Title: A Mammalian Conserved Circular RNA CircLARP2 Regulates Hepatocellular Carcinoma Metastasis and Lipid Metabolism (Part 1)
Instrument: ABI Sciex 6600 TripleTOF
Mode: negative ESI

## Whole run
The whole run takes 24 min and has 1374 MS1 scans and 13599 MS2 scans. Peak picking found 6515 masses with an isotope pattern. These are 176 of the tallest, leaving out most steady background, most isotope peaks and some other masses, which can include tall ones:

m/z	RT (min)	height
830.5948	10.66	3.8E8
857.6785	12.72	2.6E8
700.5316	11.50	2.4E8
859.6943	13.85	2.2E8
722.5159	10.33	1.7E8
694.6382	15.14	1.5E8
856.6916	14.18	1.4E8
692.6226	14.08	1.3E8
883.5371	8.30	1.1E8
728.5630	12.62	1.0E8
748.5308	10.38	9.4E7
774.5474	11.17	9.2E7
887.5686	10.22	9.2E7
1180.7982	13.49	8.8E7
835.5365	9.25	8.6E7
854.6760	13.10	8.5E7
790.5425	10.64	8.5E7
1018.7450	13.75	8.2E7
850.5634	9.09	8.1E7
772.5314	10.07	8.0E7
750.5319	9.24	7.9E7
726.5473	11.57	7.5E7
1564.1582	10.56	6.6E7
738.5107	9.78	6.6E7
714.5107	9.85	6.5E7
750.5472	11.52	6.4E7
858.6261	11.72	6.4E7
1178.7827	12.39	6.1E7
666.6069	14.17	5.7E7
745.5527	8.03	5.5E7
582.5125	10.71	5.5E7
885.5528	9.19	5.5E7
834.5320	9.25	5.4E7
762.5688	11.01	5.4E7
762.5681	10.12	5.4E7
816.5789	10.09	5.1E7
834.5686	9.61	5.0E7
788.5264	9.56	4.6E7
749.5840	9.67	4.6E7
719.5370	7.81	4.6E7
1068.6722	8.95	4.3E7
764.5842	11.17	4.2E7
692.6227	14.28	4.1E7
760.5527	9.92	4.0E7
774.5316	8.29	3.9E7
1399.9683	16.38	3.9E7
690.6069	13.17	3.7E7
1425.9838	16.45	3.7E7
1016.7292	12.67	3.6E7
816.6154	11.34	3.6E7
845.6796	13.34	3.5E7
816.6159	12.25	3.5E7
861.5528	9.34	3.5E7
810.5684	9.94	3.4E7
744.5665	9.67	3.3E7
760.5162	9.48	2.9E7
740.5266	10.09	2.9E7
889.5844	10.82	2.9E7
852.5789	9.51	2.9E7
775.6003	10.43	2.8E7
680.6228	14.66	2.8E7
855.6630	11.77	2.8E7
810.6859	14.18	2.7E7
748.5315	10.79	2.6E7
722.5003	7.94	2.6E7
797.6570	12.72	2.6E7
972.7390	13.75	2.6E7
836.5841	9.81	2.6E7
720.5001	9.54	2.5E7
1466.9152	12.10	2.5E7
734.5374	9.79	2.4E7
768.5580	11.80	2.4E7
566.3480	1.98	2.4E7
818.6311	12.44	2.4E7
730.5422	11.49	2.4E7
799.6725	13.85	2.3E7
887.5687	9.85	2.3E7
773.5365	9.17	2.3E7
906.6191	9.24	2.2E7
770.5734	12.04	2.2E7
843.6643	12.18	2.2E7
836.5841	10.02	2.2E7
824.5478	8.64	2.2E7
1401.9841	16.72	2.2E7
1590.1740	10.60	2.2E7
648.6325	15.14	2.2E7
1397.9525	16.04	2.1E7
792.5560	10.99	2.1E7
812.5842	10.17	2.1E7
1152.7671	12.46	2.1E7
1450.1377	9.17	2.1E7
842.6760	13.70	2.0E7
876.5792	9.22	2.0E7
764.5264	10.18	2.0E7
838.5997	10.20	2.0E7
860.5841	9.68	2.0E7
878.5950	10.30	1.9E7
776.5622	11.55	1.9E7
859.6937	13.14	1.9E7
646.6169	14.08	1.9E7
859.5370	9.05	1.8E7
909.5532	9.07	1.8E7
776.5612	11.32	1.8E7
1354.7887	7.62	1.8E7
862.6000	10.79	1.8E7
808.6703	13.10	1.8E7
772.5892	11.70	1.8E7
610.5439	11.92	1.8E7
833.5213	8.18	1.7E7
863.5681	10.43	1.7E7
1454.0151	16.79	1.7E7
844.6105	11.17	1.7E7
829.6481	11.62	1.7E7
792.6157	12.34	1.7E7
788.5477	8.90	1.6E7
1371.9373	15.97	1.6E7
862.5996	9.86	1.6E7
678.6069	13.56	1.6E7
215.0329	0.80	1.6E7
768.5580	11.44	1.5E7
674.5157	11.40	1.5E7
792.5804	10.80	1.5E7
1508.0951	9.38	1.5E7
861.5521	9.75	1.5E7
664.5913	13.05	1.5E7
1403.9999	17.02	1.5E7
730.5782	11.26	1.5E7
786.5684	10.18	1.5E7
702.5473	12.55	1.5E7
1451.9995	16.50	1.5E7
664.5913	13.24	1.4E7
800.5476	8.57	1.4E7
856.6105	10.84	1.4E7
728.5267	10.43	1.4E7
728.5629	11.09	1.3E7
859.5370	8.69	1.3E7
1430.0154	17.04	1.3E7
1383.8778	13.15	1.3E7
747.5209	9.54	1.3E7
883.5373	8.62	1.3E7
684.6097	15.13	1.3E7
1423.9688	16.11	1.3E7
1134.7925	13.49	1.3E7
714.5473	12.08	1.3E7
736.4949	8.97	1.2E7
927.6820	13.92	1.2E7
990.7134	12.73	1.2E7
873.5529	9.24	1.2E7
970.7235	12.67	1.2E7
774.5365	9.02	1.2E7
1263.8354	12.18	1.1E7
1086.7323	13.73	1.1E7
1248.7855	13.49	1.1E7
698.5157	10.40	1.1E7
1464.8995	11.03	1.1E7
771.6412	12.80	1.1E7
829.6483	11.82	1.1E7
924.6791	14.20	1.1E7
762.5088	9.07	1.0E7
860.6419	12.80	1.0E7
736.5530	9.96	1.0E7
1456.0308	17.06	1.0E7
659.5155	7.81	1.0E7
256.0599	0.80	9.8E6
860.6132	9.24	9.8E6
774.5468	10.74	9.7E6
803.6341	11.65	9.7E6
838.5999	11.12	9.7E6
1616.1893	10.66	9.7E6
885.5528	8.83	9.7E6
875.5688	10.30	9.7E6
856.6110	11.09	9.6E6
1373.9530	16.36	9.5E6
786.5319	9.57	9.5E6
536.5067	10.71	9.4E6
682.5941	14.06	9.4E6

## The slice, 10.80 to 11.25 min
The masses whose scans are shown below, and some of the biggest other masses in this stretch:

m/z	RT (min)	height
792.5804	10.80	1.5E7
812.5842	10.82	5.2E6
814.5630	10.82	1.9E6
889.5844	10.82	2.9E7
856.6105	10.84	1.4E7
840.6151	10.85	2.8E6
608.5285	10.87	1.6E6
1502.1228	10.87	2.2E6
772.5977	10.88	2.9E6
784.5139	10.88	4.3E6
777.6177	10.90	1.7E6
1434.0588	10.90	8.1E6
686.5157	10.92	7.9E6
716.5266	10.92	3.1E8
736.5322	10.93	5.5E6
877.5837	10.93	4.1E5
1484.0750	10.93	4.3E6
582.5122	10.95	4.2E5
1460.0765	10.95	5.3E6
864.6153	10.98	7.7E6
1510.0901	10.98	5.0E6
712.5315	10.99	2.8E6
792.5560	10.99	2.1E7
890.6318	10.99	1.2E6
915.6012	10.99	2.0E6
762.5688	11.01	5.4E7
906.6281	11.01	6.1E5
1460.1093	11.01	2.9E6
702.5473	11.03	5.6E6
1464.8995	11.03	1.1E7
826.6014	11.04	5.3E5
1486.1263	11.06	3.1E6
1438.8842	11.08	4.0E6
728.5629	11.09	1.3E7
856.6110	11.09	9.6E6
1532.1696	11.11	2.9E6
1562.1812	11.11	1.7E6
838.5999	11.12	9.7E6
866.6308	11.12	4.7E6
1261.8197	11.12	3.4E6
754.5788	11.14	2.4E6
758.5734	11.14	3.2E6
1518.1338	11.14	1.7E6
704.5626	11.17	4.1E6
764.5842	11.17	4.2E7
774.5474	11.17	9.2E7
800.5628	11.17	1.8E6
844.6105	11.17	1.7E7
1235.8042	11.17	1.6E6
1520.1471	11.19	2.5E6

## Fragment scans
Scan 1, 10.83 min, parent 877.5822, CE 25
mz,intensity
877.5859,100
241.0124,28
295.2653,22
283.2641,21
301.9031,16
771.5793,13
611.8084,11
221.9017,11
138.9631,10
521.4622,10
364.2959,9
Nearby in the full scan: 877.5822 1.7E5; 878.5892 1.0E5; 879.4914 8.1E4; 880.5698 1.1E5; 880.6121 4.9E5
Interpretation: PI 18:0_19:1, C46H87O13P, [M-H]-; phosphatidylinositol by its class-specific fragments.
Annotated peaks: 877.5859 C46H86O13P- (precursor) | 295.2653 C19H35O2- | 241.0124 C6H10O8P-

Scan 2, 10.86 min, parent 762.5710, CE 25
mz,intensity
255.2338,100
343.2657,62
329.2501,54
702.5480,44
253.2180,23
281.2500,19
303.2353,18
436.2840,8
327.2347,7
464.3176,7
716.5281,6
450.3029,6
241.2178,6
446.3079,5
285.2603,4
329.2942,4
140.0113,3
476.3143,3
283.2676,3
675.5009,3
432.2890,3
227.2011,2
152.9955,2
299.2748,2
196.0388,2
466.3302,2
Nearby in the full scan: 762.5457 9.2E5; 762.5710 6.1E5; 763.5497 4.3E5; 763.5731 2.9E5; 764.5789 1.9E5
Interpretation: Likely formula C40H80NO7P ([M+HCOO]-, ion C41H81NO9P-). Estimated probability 0.79. Likely class: Glycerophospholipids. This scan alone may not settle the call. The spectrum may be mixed.
Annotated peaks: 702.5480 C39H77NO7P- (C2H4O2 lost) | 436.2840 C21H43NO6P- | 343.2657 C23H35O2- | 329.2501 C22H33O2- | 327.2347 C22H31O2- | 285.2603 C21H33- | 281.2500 C18H33O2- | 255.2338 C16H31O2- | 253.2180 C16H29O2- | 241.2178 C15H29O2-

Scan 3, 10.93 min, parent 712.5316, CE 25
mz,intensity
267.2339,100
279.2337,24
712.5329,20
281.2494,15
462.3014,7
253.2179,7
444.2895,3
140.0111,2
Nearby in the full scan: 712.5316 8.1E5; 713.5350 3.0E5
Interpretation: Ion formula probably C40H75NO7P-.
Annotated peaks: 712.5329 C40H75NO7P- (precursor) | 462.3014 C23H45NO6P- | 281.2494 C18H33O2- | 279.2337 C18H31O2- | 267.2339 C17H31O2- | 253.2179 C16H29O2-

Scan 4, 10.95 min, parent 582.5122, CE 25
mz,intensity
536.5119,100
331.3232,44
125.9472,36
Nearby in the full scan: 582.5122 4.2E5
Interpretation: Ion formula C35H68NO5-; adduct and structure open.

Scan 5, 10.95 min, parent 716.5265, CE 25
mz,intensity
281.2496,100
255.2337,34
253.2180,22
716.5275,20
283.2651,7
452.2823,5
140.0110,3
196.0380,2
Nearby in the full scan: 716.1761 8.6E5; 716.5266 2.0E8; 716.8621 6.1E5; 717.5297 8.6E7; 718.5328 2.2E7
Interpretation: PE 16:0_18:1, C39H76NO8P, [M-H]-; phosphatidylethanolamine by its class-specific fragments.
Annotated peaks: 716.5275 C39H75NO8P- (precursor) | 283.2651 C18H35O2- | 281.2496 C18H33O2- | 255.2337 C16H31O2- | 253.2180 C16H29O2-

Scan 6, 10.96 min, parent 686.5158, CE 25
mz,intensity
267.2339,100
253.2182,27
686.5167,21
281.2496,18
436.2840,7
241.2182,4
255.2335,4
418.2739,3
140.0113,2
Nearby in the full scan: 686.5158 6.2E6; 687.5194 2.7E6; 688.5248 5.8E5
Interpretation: Ion formula C38H73NO7P-; adduct and structure open. Estimated probability 1.00. Likely class: Glycerophospholipids.
Annotated peaks: 686.5167 C38H73NO7P- (precursor) | 436.2840 C21H43NO6P- | 281.2496 C18H33O2- | 267.2339 C17H31O2- | 253.2182 C16H29O2- | 241.2182 C15H29O2-

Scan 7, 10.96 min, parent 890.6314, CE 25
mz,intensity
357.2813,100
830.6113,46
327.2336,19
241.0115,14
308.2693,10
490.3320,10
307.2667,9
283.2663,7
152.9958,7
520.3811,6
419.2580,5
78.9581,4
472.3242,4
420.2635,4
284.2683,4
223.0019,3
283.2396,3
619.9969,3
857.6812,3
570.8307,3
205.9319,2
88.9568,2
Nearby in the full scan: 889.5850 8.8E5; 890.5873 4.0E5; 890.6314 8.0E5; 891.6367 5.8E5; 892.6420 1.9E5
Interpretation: Lipid PC O-42:7 (C50H88NO7P, [M+HCOO]-); chains and positions are not fixed. Estimated probability 0.96.
Annotated peaks: 830.6113 C49H85NO7P- (C2H4O2 lost) | 520.3811 C34H50NO3- | 490.3320 C25H49NO6P- | 419.2580 C21H40O6P- | 357.2813 C24H37O2- | 327.2336 C22H31O2- | 152.9958 C3H6O5P-

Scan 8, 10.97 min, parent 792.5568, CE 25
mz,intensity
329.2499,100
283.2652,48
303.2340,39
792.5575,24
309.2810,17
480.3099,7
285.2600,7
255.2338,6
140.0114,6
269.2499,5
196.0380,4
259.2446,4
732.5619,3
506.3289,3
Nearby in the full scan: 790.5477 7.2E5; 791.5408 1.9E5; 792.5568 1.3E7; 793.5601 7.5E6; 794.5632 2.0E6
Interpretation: phosphatidylethanolamine; PE 40:5; C45H80NO8P; [M-H]-. Sum composition; the individual chains are not resolved.
Annotated peaks: 792.5575 C45H79NO8P- (precursor) | 480.3099 C23H47NO7P- | 329.2499 C22H33O2- | 309.2810 C20H37O2- | 303.2340 C20H31O2- | 285.2600 C21H33- | 283.2652 C18H35O2- | 269.2499 C17H33O2- | 255.2338 C16H31O2- | 196.0380 C5H11NO5P- | 140.0114 C2H7NO4P-

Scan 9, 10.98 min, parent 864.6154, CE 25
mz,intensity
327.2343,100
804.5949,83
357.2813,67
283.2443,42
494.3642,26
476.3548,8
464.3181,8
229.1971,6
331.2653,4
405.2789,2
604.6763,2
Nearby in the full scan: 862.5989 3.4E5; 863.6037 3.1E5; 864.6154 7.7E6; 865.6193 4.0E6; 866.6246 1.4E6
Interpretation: Lipid PC O-40:6 (C48H86NO7P, [M+HCOO]-); chains and positions are not fixed. Estimated probability 0.94.
Annotated peaks: 804.5949 C47H83NO7P- (C2H4O2 lost) | 464.3181 C30H42NO3- | 357.2813 C24H37O2- | 327.2343 C22H31O2- | 283.2443 C21H31- | 229.1971 C17H25-

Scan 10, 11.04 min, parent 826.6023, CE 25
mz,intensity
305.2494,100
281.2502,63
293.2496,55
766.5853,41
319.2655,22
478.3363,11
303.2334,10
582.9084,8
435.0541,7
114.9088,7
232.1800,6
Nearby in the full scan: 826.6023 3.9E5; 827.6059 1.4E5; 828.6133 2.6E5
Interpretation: Ion formula probably C46H85NO9P-. This scan alone may not settle the call. Estimated probability 0.73.
Annotated peaks: 319.2655 C21H35O2- | 305.2494 C20H33O2- | 303.2334 C20H31O2- | 293.2496 C19H33O2- | 281.2502 C18H33O2-

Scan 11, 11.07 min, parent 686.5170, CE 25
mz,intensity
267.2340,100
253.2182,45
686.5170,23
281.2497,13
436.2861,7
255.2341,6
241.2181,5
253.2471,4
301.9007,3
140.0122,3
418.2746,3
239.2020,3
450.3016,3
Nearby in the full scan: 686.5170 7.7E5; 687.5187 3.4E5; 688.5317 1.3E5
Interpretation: Likely formula C38H74NO7P ([M-H]-, ion C38H73NO7P-). Estimated probability 0.99. Likely class: Glycerophospholipids.
Annotated peaks: 686.5170 C38H73NO7P- (precursor) | 281.2497 C18H33O2- | 267.2340 C17H31O2- | 255.2341 C16H31O2- | 253.2182 C16H29O2- | 241.2181 C15H29O2-

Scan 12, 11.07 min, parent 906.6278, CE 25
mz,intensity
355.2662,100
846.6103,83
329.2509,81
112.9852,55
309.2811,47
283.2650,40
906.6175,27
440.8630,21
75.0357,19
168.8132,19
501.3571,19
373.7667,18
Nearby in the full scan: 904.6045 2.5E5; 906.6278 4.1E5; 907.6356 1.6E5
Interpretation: Likely formula C50H88NO8P ([M+HCOO]-, ion C51H89NO10P-). Estimated probability 0.90. Likely class: Glycerophospholipids.
Annotated peaks: 906.6175 C51H89NO10P- (precursor) | 501.3571 C24H54O8P- | 355.2662 C24H35O2- | 309.2811 C20H37O2- | 283.2650 C18H35O2-

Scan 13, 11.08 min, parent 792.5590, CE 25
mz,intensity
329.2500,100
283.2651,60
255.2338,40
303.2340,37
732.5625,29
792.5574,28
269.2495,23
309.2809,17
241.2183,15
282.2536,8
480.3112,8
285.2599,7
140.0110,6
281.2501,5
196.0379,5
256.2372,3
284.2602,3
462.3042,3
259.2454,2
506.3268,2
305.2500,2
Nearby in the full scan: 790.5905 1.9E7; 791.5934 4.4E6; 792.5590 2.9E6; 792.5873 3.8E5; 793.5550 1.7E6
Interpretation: PE 18:0_22:5, C45H80NO8P, [M-H]-; phosphatidylethanolamine by its class-specific fragments.
Annotated peaks: 792.5574 C45H79NO8P- (precursor) | 480.3112 C23H47NO7P- | 329.2500 C22H33O2- | 309.2809 C20H37O2- | 303.2340 C20H31O2- | 285.2599 C21H33- | 283.2651 C18H35O2- | 281.2501 C18H33O2- | 269.2495 C17H33O2- | 255.2338 C16H31O2- | 241.2183 C15H29O2- | 196.0379 C5H11NO5P-

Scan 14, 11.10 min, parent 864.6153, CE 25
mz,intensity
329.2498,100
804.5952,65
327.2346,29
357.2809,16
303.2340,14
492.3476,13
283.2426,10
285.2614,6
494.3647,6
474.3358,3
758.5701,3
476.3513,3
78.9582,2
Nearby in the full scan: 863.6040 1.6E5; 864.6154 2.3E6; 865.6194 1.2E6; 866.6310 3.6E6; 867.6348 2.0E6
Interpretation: Likely formula C48H86NO7P ([M+HCOO]-, ion C49H87NO9P-). Estimated probability 0.95. Likely class: Glycerophospholipids.
Annotated peaks: 804.5952 C47H83NO7P- (C2H4O2 lost) | 494.3647 C32H48NO3- | 492.3476 C25H51NO6P- | 357.2809 C24H37O2- | 329.2498 C22H33O2- | 327.2346 C22H31O2- | 303.2340 C20H31O2-

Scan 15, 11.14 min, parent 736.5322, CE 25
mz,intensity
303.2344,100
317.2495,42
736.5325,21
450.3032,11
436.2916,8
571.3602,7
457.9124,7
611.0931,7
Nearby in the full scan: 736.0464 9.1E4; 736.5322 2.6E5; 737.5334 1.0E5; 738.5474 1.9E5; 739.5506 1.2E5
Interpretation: Likely formula C42H76NO7P ([M-H]-, ion C42H75NO7P-). Estimated probability 0.97. Likely class: Glycerophospholipids.
Annotated peaks: 736.5325 C42H75NO7P- (precursor) | 317.2495 C21H33O2- | 303.2344 C20H31O2-

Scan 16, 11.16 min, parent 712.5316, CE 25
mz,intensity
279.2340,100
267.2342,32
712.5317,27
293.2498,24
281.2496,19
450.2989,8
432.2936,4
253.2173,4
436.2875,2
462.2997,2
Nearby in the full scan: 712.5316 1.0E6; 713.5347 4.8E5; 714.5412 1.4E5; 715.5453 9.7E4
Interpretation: Ion formula probably C40H75NO7P-.
Annotated peaks: 712.5317 C40H75NO7P- (precursor) | 293.2498 C19H33O2- | 281.2496 C18H33O2- | 279.2340 C18H31O2- | 267.2342 C17H31O2-

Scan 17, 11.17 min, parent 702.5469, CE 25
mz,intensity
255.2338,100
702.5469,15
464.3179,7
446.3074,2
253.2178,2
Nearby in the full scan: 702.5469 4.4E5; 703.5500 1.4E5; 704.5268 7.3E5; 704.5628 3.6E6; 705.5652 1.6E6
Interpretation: Likely formula C39H78NO7P ([M-H]-, ion C39H77NO7P-). Estimated probability 0.99. Likely class: Glycerophospholipids.
Annotated peaks: 702.5469 C39H77NO7P- (precursor) | 255.2338 C16H31O2-

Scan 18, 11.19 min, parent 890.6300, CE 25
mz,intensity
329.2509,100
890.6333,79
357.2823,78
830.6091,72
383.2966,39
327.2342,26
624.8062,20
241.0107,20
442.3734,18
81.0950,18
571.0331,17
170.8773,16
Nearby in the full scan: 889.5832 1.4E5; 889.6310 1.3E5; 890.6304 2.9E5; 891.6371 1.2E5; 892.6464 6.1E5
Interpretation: Ion formula probably C51H89NO9P-. This scan alone may not settle the call. Estimated probability 0.70.
Annotated peaks: 890.6333 C51H89NO9P- (precursor) | 830.6091 C49H85NO7P- (C2H4O2 lost) | 383.2966 C26H39O2- | 327.2342 C22H31O2-

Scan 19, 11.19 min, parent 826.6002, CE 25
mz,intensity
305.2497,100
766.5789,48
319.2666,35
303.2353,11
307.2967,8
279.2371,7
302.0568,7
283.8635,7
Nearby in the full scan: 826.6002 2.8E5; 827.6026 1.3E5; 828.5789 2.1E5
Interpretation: Ion formula probably C46H85NO9P-. Estimated probability 0.77. Likely class: Glycerophospholipids.
Annotated peaks: 766.5789 C44H81NO7P- (C2H4O2 lost) | 305.2497 C20H33O2-

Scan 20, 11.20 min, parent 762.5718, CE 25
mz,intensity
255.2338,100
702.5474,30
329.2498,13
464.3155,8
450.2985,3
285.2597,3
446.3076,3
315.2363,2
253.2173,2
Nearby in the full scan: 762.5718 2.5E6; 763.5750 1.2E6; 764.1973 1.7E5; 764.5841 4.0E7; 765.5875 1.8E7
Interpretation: Likely formula C40H80NO7P ([M+HCOO]-, ion C41H81NO9P-). Estimated probability 0.90. Likely class: Glycerophospholipids.
Annotated peaks: 702.5474 C39H77NO7P- (C2H4O2 lost) | 464.3155 C23H47NO6P- | 329.2498 C22H33O2- | 255.2338 C16H31O2-

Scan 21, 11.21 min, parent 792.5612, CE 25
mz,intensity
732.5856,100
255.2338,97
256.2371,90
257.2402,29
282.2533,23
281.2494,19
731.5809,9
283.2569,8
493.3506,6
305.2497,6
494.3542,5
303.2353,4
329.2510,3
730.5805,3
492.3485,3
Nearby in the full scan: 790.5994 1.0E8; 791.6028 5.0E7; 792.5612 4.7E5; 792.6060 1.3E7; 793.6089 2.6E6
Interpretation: Ion formula probably C45H79NO8P-. The spectrum may be mixed.

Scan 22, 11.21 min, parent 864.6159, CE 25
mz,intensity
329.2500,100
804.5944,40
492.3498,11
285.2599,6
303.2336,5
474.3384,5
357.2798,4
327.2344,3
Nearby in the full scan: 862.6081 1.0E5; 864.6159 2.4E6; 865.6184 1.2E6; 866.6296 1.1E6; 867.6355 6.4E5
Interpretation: Likely formula C48H86NO7P ([M+HCOO]-, ion C49H87NO9P-). Estimated probability 0.97. Likely class: Glycerophospholipids.
Annotated peaks: 804.5944 C47H83NO7P- (C2H4O2 lost) | 474.3384 C32H44NO2- | 329.2500 C22H33O2- | 303.2336 C20H31O2- | 285.2599 C21H33-

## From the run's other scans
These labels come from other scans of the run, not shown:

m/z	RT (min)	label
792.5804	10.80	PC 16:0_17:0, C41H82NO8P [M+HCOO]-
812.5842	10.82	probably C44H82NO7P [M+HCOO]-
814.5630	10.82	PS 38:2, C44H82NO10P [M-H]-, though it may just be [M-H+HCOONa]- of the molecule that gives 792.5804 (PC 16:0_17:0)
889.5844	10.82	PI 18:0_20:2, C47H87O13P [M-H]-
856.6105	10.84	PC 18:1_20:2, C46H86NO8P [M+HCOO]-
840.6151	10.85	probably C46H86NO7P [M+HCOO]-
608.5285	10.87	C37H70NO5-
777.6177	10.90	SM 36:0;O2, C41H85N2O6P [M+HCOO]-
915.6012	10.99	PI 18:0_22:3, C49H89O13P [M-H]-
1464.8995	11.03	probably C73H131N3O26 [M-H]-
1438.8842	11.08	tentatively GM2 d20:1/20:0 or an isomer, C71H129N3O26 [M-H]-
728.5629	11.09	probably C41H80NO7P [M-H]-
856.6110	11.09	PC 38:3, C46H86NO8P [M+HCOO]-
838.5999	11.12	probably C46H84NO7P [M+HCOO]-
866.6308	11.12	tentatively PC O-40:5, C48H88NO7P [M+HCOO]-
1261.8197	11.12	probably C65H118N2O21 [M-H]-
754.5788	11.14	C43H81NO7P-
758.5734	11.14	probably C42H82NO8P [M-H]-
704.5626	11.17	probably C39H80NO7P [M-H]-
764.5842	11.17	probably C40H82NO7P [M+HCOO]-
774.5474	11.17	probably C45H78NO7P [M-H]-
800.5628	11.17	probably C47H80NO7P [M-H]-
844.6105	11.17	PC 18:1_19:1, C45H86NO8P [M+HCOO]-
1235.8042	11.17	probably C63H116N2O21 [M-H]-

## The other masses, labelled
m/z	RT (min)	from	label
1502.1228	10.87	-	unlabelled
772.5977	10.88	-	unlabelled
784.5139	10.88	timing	probably [M-H+HCOONa]- of the molecule that gives 716.5266 (PE 16:0_18:1)
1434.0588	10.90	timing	probably [2M-H]- of the molecule that gives 716.5266 (PE 16:0_18:1)
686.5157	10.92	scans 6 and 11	probably C38H74NO7P [M-H]-
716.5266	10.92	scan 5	PE 16:0_18:1, C39H76NO8P [M-H]-
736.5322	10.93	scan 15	probably C42H76NO7P [M-H]-
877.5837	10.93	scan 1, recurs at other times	PI 18:0_19:1, C46H87O13P [M-H]- (perhaps background, or a peak's tail)
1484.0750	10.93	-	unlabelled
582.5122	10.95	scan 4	probably C35H68NO5-
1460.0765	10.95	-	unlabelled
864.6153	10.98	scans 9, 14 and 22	PC O-40:6, C48H86NO7P [M+HCOO]-
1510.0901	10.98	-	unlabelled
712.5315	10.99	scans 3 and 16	tentatively C40H75NO7P-
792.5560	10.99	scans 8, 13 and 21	PE 40:5, C45H80NO8P [M-H]-
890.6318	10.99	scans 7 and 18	PC O-42:7, C50H88NO7P [M+HCOO]-
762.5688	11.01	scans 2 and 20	probably C40H80NO7P [M+HCOO]- (the spectrum may be mixed)
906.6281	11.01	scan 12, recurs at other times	probably C50H88NO8P [M+HCOO]- (perhaps background, or a peak's tail)
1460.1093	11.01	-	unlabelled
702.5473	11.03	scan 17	probably C39H78NO7P [M-H]-
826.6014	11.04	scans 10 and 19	tentatively C46H85NO9P-
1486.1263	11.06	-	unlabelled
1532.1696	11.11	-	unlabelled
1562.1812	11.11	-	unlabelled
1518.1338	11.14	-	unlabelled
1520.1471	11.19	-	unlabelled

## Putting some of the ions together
- At 10.92 min, 3 masses probably come from one molecule, PE 16:0_18:1 (C39H76NO8P): 716.5266 [M-H]-, 784.5139 [M-H+HCOONa]- and 1434.0588 [2M-H]-.